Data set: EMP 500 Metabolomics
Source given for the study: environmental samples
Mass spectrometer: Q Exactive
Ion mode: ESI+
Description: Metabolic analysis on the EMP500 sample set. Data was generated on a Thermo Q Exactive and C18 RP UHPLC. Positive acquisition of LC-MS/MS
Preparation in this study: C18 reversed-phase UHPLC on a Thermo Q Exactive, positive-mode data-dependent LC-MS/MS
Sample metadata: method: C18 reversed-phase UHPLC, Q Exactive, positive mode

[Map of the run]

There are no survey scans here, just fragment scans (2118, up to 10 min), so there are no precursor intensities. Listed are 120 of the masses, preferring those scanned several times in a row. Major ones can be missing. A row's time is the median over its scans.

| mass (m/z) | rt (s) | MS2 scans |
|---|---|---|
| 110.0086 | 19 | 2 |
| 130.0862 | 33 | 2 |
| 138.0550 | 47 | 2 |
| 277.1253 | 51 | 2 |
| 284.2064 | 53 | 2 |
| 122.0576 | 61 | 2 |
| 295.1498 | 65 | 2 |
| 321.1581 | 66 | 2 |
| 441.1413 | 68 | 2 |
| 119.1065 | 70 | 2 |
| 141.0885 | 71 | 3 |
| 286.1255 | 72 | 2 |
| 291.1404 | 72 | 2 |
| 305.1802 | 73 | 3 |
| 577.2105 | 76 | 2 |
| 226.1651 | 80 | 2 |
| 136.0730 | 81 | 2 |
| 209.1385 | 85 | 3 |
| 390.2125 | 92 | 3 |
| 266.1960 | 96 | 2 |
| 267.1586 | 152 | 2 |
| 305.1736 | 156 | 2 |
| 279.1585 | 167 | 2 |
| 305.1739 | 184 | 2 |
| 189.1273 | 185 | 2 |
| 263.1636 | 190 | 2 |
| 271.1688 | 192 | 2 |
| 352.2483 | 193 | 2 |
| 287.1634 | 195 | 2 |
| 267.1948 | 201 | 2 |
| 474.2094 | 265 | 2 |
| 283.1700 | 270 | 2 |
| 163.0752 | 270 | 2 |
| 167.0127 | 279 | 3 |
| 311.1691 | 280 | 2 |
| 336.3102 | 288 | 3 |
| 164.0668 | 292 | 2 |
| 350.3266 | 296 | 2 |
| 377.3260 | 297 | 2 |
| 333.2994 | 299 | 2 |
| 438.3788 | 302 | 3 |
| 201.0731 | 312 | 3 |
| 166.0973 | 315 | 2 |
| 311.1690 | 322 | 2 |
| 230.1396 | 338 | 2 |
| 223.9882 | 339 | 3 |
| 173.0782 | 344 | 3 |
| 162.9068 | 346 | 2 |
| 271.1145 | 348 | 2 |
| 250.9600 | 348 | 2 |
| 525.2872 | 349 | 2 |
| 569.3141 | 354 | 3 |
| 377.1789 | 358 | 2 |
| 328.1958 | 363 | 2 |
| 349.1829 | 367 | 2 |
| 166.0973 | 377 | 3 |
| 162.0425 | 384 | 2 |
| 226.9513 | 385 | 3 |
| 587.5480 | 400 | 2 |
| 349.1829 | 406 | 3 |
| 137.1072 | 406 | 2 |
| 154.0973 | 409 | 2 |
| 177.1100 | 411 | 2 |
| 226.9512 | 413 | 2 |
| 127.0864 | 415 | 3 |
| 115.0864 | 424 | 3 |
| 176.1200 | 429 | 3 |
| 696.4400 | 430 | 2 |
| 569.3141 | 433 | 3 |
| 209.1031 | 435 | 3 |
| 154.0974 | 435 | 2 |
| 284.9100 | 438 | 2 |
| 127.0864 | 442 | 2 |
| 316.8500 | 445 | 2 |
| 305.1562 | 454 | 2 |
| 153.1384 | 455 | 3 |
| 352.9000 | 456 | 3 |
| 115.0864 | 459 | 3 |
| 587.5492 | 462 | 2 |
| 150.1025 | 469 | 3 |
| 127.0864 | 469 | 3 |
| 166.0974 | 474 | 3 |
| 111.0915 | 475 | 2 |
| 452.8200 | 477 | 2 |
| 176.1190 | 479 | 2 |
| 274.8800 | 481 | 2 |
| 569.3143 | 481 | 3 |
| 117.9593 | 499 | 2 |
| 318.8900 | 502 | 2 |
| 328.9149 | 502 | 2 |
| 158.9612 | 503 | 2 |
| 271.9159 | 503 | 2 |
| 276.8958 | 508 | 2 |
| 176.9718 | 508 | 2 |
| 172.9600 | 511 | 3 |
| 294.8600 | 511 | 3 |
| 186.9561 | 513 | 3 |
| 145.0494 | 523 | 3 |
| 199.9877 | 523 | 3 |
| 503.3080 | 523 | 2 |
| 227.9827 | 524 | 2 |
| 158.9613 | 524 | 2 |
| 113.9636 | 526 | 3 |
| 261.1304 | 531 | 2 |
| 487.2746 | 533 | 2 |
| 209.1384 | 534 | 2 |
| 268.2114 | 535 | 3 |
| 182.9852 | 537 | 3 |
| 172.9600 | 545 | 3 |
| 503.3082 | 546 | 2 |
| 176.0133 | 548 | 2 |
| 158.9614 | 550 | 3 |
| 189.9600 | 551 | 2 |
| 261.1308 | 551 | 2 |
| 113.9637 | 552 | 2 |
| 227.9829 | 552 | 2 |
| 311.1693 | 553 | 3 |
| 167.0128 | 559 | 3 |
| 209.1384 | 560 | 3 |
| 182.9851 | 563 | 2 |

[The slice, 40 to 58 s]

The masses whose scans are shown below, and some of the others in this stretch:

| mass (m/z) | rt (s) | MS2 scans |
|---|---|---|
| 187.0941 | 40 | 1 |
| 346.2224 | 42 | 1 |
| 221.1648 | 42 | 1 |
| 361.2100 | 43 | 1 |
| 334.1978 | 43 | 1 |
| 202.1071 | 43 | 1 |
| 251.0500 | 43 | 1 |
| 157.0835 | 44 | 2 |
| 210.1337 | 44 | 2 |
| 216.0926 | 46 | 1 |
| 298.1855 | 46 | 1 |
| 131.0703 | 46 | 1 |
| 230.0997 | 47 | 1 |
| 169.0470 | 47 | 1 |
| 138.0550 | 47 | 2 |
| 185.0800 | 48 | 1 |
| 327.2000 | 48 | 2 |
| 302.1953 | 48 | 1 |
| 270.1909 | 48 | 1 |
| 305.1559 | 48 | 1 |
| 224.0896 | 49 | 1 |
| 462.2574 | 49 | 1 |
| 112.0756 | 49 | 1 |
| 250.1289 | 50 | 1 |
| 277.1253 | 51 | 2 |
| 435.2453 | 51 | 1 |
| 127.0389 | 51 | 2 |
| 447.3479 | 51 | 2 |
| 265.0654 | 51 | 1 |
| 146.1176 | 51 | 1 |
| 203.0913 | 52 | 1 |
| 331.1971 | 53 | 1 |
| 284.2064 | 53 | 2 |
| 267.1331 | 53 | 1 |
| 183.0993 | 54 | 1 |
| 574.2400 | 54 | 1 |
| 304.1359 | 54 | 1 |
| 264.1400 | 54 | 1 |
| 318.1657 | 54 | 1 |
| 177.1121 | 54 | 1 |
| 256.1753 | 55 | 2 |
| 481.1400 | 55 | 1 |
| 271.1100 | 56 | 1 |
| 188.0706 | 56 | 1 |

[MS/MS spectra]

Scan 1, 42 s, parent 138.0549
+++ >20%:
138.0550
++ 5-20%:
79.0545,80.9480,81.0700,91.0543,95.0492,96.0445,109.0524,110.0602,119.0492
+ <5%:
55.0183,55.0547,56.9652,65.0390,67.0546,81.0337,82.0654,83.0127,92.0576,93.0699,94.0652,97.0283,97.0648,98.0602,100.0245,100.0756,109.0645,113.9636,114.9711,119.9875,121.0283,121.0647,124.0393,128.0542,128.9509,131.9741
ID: Composition C7H8NO2+; not identified further.

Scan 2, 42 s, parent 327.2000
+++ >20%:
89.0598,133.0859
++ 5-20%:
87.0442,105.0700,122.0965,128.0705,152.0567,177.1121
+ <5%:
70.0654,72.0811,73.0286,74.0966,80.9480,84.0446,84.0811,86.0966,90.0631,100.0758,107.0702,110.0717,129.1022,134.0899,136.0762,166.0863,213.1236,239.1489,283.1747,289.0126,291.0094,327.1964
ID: [M+H]+ of C14H30O8: heptaethylene glycol, OCCOCCOCCOCCOCCOCCOCCO. Likely class: Organooxygen compounds.
Peak assignments: 87.0442 = C4H7O2+ | 89.0598 = C4H9O2+ | 105.0700 = C8H9+ | 133.0859 = C6H13O3+ | 177.1121 = C8H17O4+ | 283.1747 = C12H27O7+
Structure candidates for C14H30O8 [M+H]+, most likely first: heptaethylene glycol, OCCOCCOCCOCCOCCOCCOCCO: 95% | none of these: 5%

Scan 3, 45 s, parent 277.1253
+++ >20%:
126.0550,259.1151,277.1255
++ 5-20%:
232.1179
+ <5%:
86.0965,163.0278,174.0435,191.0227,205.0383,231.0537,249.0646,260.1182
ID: Best ion formula, uncertain: C10H22NaO7+. This ion alone may not settle the call.
Peak assignments: 259.1151 = C10H20NaO6+ | 277.1255 = C10H22NaO7+ precursor

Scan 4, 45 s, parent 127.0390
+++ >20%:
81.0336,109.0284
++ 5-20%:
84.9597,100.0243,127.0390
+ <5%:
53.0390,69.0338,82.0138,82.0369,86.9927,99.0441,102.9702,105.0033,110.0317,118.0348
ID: Composition C6H7O3+; not identified further.
Peak assignments: 81.0336 = C5H5O+ | 109.0284 = C6H5O2+ | 127.0390 = C6H7O3+ precursor

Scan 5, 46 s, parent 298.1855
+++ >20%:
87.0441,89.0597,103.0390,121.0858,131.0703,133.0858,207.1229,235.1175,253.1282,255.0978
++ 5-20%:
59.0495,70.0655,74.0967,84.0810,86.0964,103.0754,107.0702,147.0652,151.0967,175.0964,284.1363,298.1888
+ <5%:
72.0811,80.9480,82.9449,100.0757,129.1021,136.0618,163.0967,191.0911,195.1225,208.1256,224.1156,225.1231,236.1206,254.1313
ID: Ion C12H28NO7+, likely [M+NH4]+ of C12H24O7; structure open.
Peak assignments: 59.0495 = C3H7O+ | 87.0441 = C4H7O2+ | 89.0597 = C4H9O2+ | 103.0390 = C4H7O3+ | 103.0754 = C5H11O2+ | 107.0702 = C4H11O3+ | 121.0858 = C5H13O3+ | 131.0703 = C6H11O3+ | 133.0858 = C6H13O3+ | 147.0652 = C6H11O4+ | 151.0967 = C6H15O4+ | 207.1229 = C9H19O5+ | 235.1175 = C10H19O6+ | 253.1282 = C10H21O7+ | 298.1888 = C12H28NO7+ precursor
Structure candidates for C12H24O7 [M+NH4]+, most likely first: CCOC(=O)COCCOCCOCCOCCO: 48% | none of these: 52%

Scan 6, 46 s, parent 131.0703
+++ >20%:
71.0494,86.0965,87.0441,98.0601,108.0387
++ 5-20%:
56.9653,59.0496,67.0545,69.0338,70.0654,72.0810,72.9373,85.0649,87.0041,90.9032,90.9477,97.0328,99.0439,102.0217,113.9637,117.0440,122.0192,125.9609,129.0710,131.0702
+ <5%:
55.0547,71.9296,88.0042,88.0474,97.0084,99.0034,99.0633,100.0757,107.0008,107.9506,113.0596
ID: Mass differences fit C2H4O2 to 71.0494, CH2O2 + H2O to 67.0545. Small ions: 87.0441 C4H7O2+, 85.0649 C5H9O+, 71.0494 C4H7O+, 70.0654 C4H8N+, 69.0338 C4H5O+, 67.0545 C5H7+, 59.0496 C3H7O+. No confident formula. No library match.

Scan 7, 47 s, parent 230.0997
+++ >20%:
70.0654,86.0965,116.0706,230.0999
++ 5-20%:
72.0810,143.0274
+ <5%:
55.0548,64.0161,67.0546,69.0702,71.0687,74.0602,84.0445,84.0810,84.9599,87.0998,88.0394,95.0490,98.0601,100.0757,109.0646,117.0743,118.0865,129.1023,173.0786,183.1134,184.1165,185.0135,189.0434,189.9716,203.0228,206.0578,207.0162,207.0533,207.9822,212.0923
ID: Best ion formula, uncertain: C8H17NNaO5+. This ion alone may not settle the call.
Peak assignments: 64.0161 = C2H3NNa+ | 69.0702 = C5H9+ | 70.0654 = C4H8N+ | 72.0810 = C4H10N+ | 84.0445 = C4H6NO+ | 84.0810 = C5H10N+ | 86.0965 = C5H12N+ | 116.0706 = C5H10NO2+ | 118.0865 = C5H12NO2+ | 173.0786 = C6H14NaO4+ | 230.0999 = C8H17NNaO5+ precursor

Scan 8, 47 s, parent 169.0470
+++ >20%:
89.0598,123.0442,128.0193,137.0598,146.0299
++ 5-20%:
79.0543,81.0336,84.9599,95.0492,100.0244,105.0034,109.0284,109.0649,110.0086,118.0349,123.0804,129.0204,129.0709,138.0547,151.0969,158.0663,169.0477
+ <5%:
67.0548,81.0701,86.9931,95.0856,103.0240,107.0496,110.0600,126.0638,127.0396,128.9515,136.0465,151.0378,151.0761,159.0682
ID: Composition C6H10NaO4+; not identified further. This ion alone may not settle the call. Much of the strong signal is not assigned to this ion.

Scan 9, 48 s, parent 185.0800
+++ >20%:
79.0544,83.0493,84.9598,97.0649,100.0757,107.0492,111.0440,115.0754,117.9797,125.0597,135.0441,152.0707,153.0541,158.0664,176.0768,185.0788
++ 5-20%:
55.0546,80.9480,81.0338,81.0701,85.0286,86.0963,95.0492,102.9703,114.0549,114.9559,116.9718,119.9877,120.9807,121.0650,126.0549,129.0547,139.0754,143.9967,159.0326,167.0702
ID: Mass differences fit H2O to 167.0702, CH4O to 153.0541, CH2O2 to 139.0754, C2H4O2 to 125.0597. Small ions: 129.0547 C6H9O3+, 125.0597 C7H9O2+, 121.0650 C8H9O+, 115.0754 C6H11O2+, 114.0549 C5H8NO2+, 111.0440 C6H7O2+, 107.0492 C7H7O+, 97.0649 C6H9O+, 95.0492 C6H7O+, 85.0286 C4H5O2+, 83.0493 C5H7O+, 81.0701 C6H9+, 81.0338 C5H5O+, 79.0544 C6H7+, 55.0546 C4H7+. No confident formula. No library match.

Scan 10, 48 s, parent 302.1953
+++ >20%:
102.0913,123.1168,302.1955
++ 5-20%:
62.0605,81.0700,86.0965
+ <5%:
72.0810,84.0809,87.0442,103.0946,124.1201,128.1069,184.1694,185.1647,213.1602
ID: Tentatively CC1(C)CC(OC(=O)CCC(=O)O)CC(C)(C)N1CCO (C15H27NO5, [M+H]+).
Peak assignments: 62.0605 = C2H8NO+ | 81.0700 = C6H9+ | 86.0965 = C5H12N+ | 102.0913 = C5H12NO+ | 123.1168 = C9H15+ | 302.1955 = C15H28NO5+ precursor
Structure candidates for C15H27NO5 [M+H]+, most likely first: CC1(C)CC(OC(=O)CCC(=O)O)CC(C)(C)N1CCO: 65% | CC1(C)CC(O)CC(C)(C)N1CCOC(=O)CCC(=O)O: 5% | CCON1C(C)(C)CC(OC(=O)CCC(=O)O)CC1(C)C: 4% | CC(O)N1C(C)(C)CC(OC(=O)CCC(=O)O)CC1(C)C: 3% | none of these: 23%

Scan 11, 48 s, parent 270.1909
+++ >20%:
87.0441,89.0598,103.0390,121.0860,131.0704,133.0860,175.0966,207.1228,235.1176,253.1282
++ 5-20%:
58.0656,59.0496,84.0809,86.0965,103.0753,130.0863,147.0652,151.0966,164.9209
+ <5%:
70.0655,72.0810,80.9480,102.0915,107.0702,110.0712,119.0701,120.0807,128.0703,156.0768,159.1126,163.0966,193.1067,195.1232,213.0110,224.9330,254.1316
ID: Ion C11H28NO6+, likely [M+NH4]+ of C11H24O6; structure open.
Peak assignments: 59.0496 = C3H7O+ | 87.0441 = C4H7O2+ | 89.0598 = C4H9O2+ | 103.0390 = C4H7O3+ | 103.0753 = C5H11O2+ | 107.0702 = C4H11O3+ | 121.0860 = C5H13O3+ | 131.0704 = C6H11O3+ | 133.0860 = C6H13O3+ | 147.0652 = C6H11O4+ | 151.0966 = C6H15O4+ | 175.0966 = C8H15O4+ | 193.1067 = C8H17O5+ | 207.1228 = C9H19O5+

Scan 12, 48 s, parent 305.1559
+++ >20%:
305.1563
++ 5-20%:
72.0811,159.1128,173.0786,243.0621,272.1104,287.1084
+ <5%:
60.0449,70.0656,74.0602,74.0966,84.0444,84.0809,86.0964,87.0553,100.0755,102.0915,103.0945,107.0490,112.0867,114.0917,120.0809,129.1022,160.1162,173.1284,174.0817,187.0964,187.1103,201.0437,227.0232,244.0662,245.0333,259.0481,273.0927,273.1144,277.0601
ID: Small ions: 112.0867 C5H10N3+, 102.0915 C5H12NO+, 87.0553 C3H7N2O+, 86.0964 C5H12N+, 84.0809 C5H10N+, 84.0444 C4H6NO+, 74.0602 C3H8NO+, 72.0811 C4H10N+, 70.0656 C4H8N+, 60.0449 C2H6NO+. No confident formula. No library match.

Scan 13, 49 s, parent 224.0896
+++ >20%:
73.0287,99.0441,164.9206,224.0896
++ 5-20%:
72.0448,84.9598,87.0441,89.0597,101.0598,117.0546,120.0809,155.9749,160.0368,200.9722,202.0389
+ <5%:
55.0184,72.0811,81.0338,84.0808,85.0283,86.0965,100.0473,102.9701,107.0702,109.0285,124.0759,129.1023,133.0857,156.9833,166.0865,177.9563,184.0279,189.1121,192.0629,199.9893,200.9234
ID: Best ion formula, uncertain: C9H15NNaO4+. This ion alone may not settle the call.
Peak assignments: 55.0184 = C3H3O+ | 72.0448 = C3H6NO+ | 72.0811 = C4H10N+ | 73.0287 = C3H5O2+ | 81.0338 = C5H5O+ | 84.0808 = C5H10N+ | 85.0283 = C4H5O2+ | 86.0965 = C5H12N+ | 87.0441 = C4H7O2+ | 89.0597 = C4H9O2+ | 99.0441 = C5H7O2+ | 101.0598 = C5H9O2+ | 107.0702 = C4H11O3+ | 109.0285 = C6H5O2+ | 117.0546 = C5H9O3+ | 120.0809 = C8H10N+ | 124.0759 = C7H10NO+ | 133.0857 = C6H13O3+ | 166.0865 = C9H12NO2+ | 192.0629 = C8H11NNaO3+ | 224.0896 = C9H15NNaO4+ precursor

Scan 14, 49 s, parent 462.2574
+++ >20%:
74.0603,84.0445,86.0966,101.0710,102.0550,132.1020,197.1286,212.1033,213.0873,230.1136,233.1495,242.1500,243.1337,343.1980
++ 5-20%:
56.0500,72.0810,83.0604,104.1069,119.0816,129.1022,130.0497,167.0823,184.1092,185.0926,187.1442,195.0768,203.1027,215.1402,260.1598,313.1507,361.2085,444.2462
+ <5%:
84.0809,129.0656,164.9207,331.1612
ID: Small ions: 132.1020 C6H14NO2+, 130.0497 C5H8NO3+, 129.1022 C6H13N2O+, 119.0816 C4H11N2O2+, 104.1069 C5H14NO+, 102.0550 C4H8NO2+, 101.0710 C4H9N2O+, 86.0966 C5H12N+, 84.0445 C4H6NO+, 83.0604 C4H7N2+, 74.0603 C3H8NO+, 72.0810 C4H10N+, 56.0500 C3H6N+. Ranked ion formulas (unconfirmed): C22H37N3NaO6+, score 0.13. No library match.

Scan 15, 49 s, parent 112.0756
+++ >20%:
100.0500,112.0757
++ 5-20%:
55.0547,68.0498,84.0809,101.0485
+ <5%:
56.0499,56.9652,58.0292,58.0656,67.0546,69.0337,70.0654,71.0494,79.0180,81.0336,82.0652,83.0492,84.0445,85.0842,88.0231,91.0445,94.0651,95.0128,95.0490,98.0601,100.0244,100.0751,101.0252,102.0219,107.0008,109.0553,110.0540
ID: Composition C6H10NO+; not identified further.

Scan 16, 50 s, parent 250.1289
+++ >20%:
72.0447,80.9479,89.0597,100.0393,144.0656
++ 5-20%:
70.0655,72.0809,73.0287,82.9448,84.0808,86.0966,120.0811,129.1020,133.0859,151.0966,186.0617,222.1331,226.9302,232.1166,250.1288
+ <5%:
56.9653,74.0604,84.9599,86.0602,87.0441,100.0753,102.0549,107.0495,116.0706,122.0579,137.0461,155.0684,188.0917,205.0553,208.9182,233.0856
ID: Ion C10H20NO6+, likely [M+H]+ of C10H19NO6; structure open.
Peak assignments: 70.0655 = C4H8N+ | 72.0447 = C3H6NO+ | 72.0809 = C4H10N+ | 73.0287 = C3H5O2+ | 84.0808 = C5H10N+ | 86.0966 = C5H12N+ | 89.0597 = C4H9O2+ | 100.0393 = C4H6NO2+ | 116.0706 = C5H10NO2+ | 120.0811 = C8H10N+ | 133.0859 = C6H13O3+ | 144.0656 = C6H10NO3+ | 151.0966 = C6H15O4+ | 222.1331 = C9H20NO5+ | 250.1288 = C10H20NO6+ precursor
Structure candidates for C10H19NO6 [M+H]+, most likely first: CC(NC=O)C(=O)OCCOCCOCCO (in silico): 11% | none of these: 89%

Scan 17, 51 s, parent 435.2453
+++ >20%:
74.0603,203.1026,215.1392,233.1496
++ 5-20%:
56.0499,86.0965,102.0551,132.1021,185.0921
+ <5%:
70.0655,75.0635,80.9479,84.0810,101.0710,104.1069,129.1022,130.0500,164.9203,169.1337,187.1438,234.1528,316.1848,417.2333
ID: Best ion formula, uncertain: C18H35N4O8+.
Peak assignments: 56.0499 = C3H6N+ | 74.0603 = C3H8NO+ | 84.0810 = C5H10N+ | 86.0965 = C5H12N+ | 101.0710 = C4H9N2O+ | 102.0551 = C4H8NO2+ | 132.1021 = C6H14NO2+ | 185.0921 = C8H13N2O3+ | 203.1026 = C8H15N2O4+ | 215.1392 = C10H19N2O3+ | 233.1496 = C10H21N2O4+

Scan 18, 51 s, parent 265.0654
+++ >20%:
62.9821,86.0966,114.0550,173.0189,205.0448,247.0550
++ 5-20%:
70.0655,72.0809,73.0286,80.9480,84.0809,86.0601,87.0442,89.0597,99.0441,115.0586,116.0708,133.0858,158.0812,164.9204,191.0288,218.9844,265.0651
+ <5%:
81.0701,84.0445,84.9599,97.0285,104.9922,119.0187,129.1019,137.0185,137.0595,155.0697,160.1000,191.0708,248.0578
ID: Mass differences fit H2O to 247.0550, C2H4O2 to 205.0448. Small ions: 114.0550 C5H8NO2+, 99.0441 C5H7O2+, 87.0442 C4H7O2+, 86.0601 C4H8NO+, 84.0809 C5H10N+, 73.0286 C3H5O2+, 70.0655 C4H8N+. No confident formula. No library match.

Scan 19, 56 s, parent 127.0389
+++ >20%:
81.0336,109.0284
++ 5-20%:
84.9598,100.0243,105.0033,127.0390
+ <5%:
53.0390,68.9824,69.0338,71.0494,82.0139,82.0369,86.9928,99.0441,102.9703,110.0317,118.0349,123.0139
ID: Composition C6H7O3+; not identified further.
Peak assignments: 81.0336 = C5H5O+ | 109.0284 = C6H5O2+ | 127.0390 = C6H7O3+ precursor

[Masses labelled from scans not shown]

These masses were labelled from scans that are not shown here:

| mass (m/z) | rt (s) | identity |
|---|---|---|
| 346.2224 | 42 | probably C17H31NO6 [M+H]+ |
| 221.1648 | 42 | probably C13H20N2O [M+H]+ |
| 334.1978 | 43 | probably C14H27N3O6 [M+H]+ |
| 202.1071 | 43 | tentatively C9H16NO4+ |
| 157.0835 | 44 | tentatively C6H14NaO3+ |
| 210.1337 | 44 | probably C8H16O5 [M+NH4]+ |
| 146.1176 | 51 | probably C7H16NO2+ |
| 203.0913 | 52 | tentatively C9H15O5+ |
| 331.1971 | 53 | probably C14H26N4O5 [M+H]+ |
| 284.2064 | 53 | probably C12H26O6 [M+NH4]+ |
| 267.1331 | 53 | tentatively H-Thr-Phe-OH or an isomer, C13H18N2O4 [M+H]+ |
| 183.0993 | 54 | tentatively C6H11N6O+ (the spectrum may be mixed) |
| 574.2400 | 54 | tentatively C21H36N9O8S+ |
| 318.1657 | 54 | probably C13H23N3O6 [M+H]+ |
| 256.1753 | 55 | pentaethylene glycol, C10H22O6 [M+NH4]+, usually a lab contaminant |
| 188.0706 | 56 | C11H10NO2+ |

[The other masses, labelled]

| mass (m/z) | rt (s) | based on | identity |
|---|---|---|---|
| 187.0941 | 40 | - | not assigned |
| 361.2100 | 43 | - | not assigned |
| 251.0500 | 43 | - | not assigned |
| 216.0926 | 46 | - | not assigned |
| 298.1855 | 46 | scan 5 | probably C12H24O7 [M+NH4]+ |
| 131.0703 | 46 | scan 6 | not assigned |
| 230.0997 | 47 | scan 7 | tentatively C8H17NNaO5+ |
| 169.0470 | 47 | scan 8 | probably C6H10NaO4+ (the spectrum may be mixed) |
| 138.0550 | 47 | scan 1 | probably C7H8NO2+ |
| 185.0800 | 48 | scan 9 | not assigned |
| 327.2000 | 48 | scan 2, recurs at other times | heptaethylene glycol, C14H30O8 [M+H]+, usually a lab contaminant (perhaps background, or a peak's tail) |
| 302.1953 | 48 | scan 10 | tentatively CC1(C)CC(OC(=O)CCC(=O)O)CC(C)(C)N1CCO, C15H27NO5 [M+H]+, usually a lab contaminant |
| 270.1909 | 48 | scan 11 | probably C11H24O6 [M+NH4]+ |
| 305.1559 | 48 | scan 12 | not assigned |
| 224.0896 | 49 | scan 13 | tentatively C9H15NNaO4+ |
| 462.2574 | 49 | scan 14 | not assigned |
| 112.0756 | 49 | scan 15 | probably C6H10NO+ |
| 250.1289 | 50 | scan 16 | probably C10H19NO6 [M+H]+ |
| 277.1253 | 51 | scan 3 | tentatively C10H22NaO7+ |
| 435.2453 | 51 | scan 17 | tentatively C18H35N4O8+ |
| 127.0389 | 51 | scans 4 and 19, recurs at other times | C6H7O3+ (perhaps background, or a peak's tail) |
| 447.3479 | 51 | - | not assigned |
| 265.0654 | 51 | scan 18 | not assigned |
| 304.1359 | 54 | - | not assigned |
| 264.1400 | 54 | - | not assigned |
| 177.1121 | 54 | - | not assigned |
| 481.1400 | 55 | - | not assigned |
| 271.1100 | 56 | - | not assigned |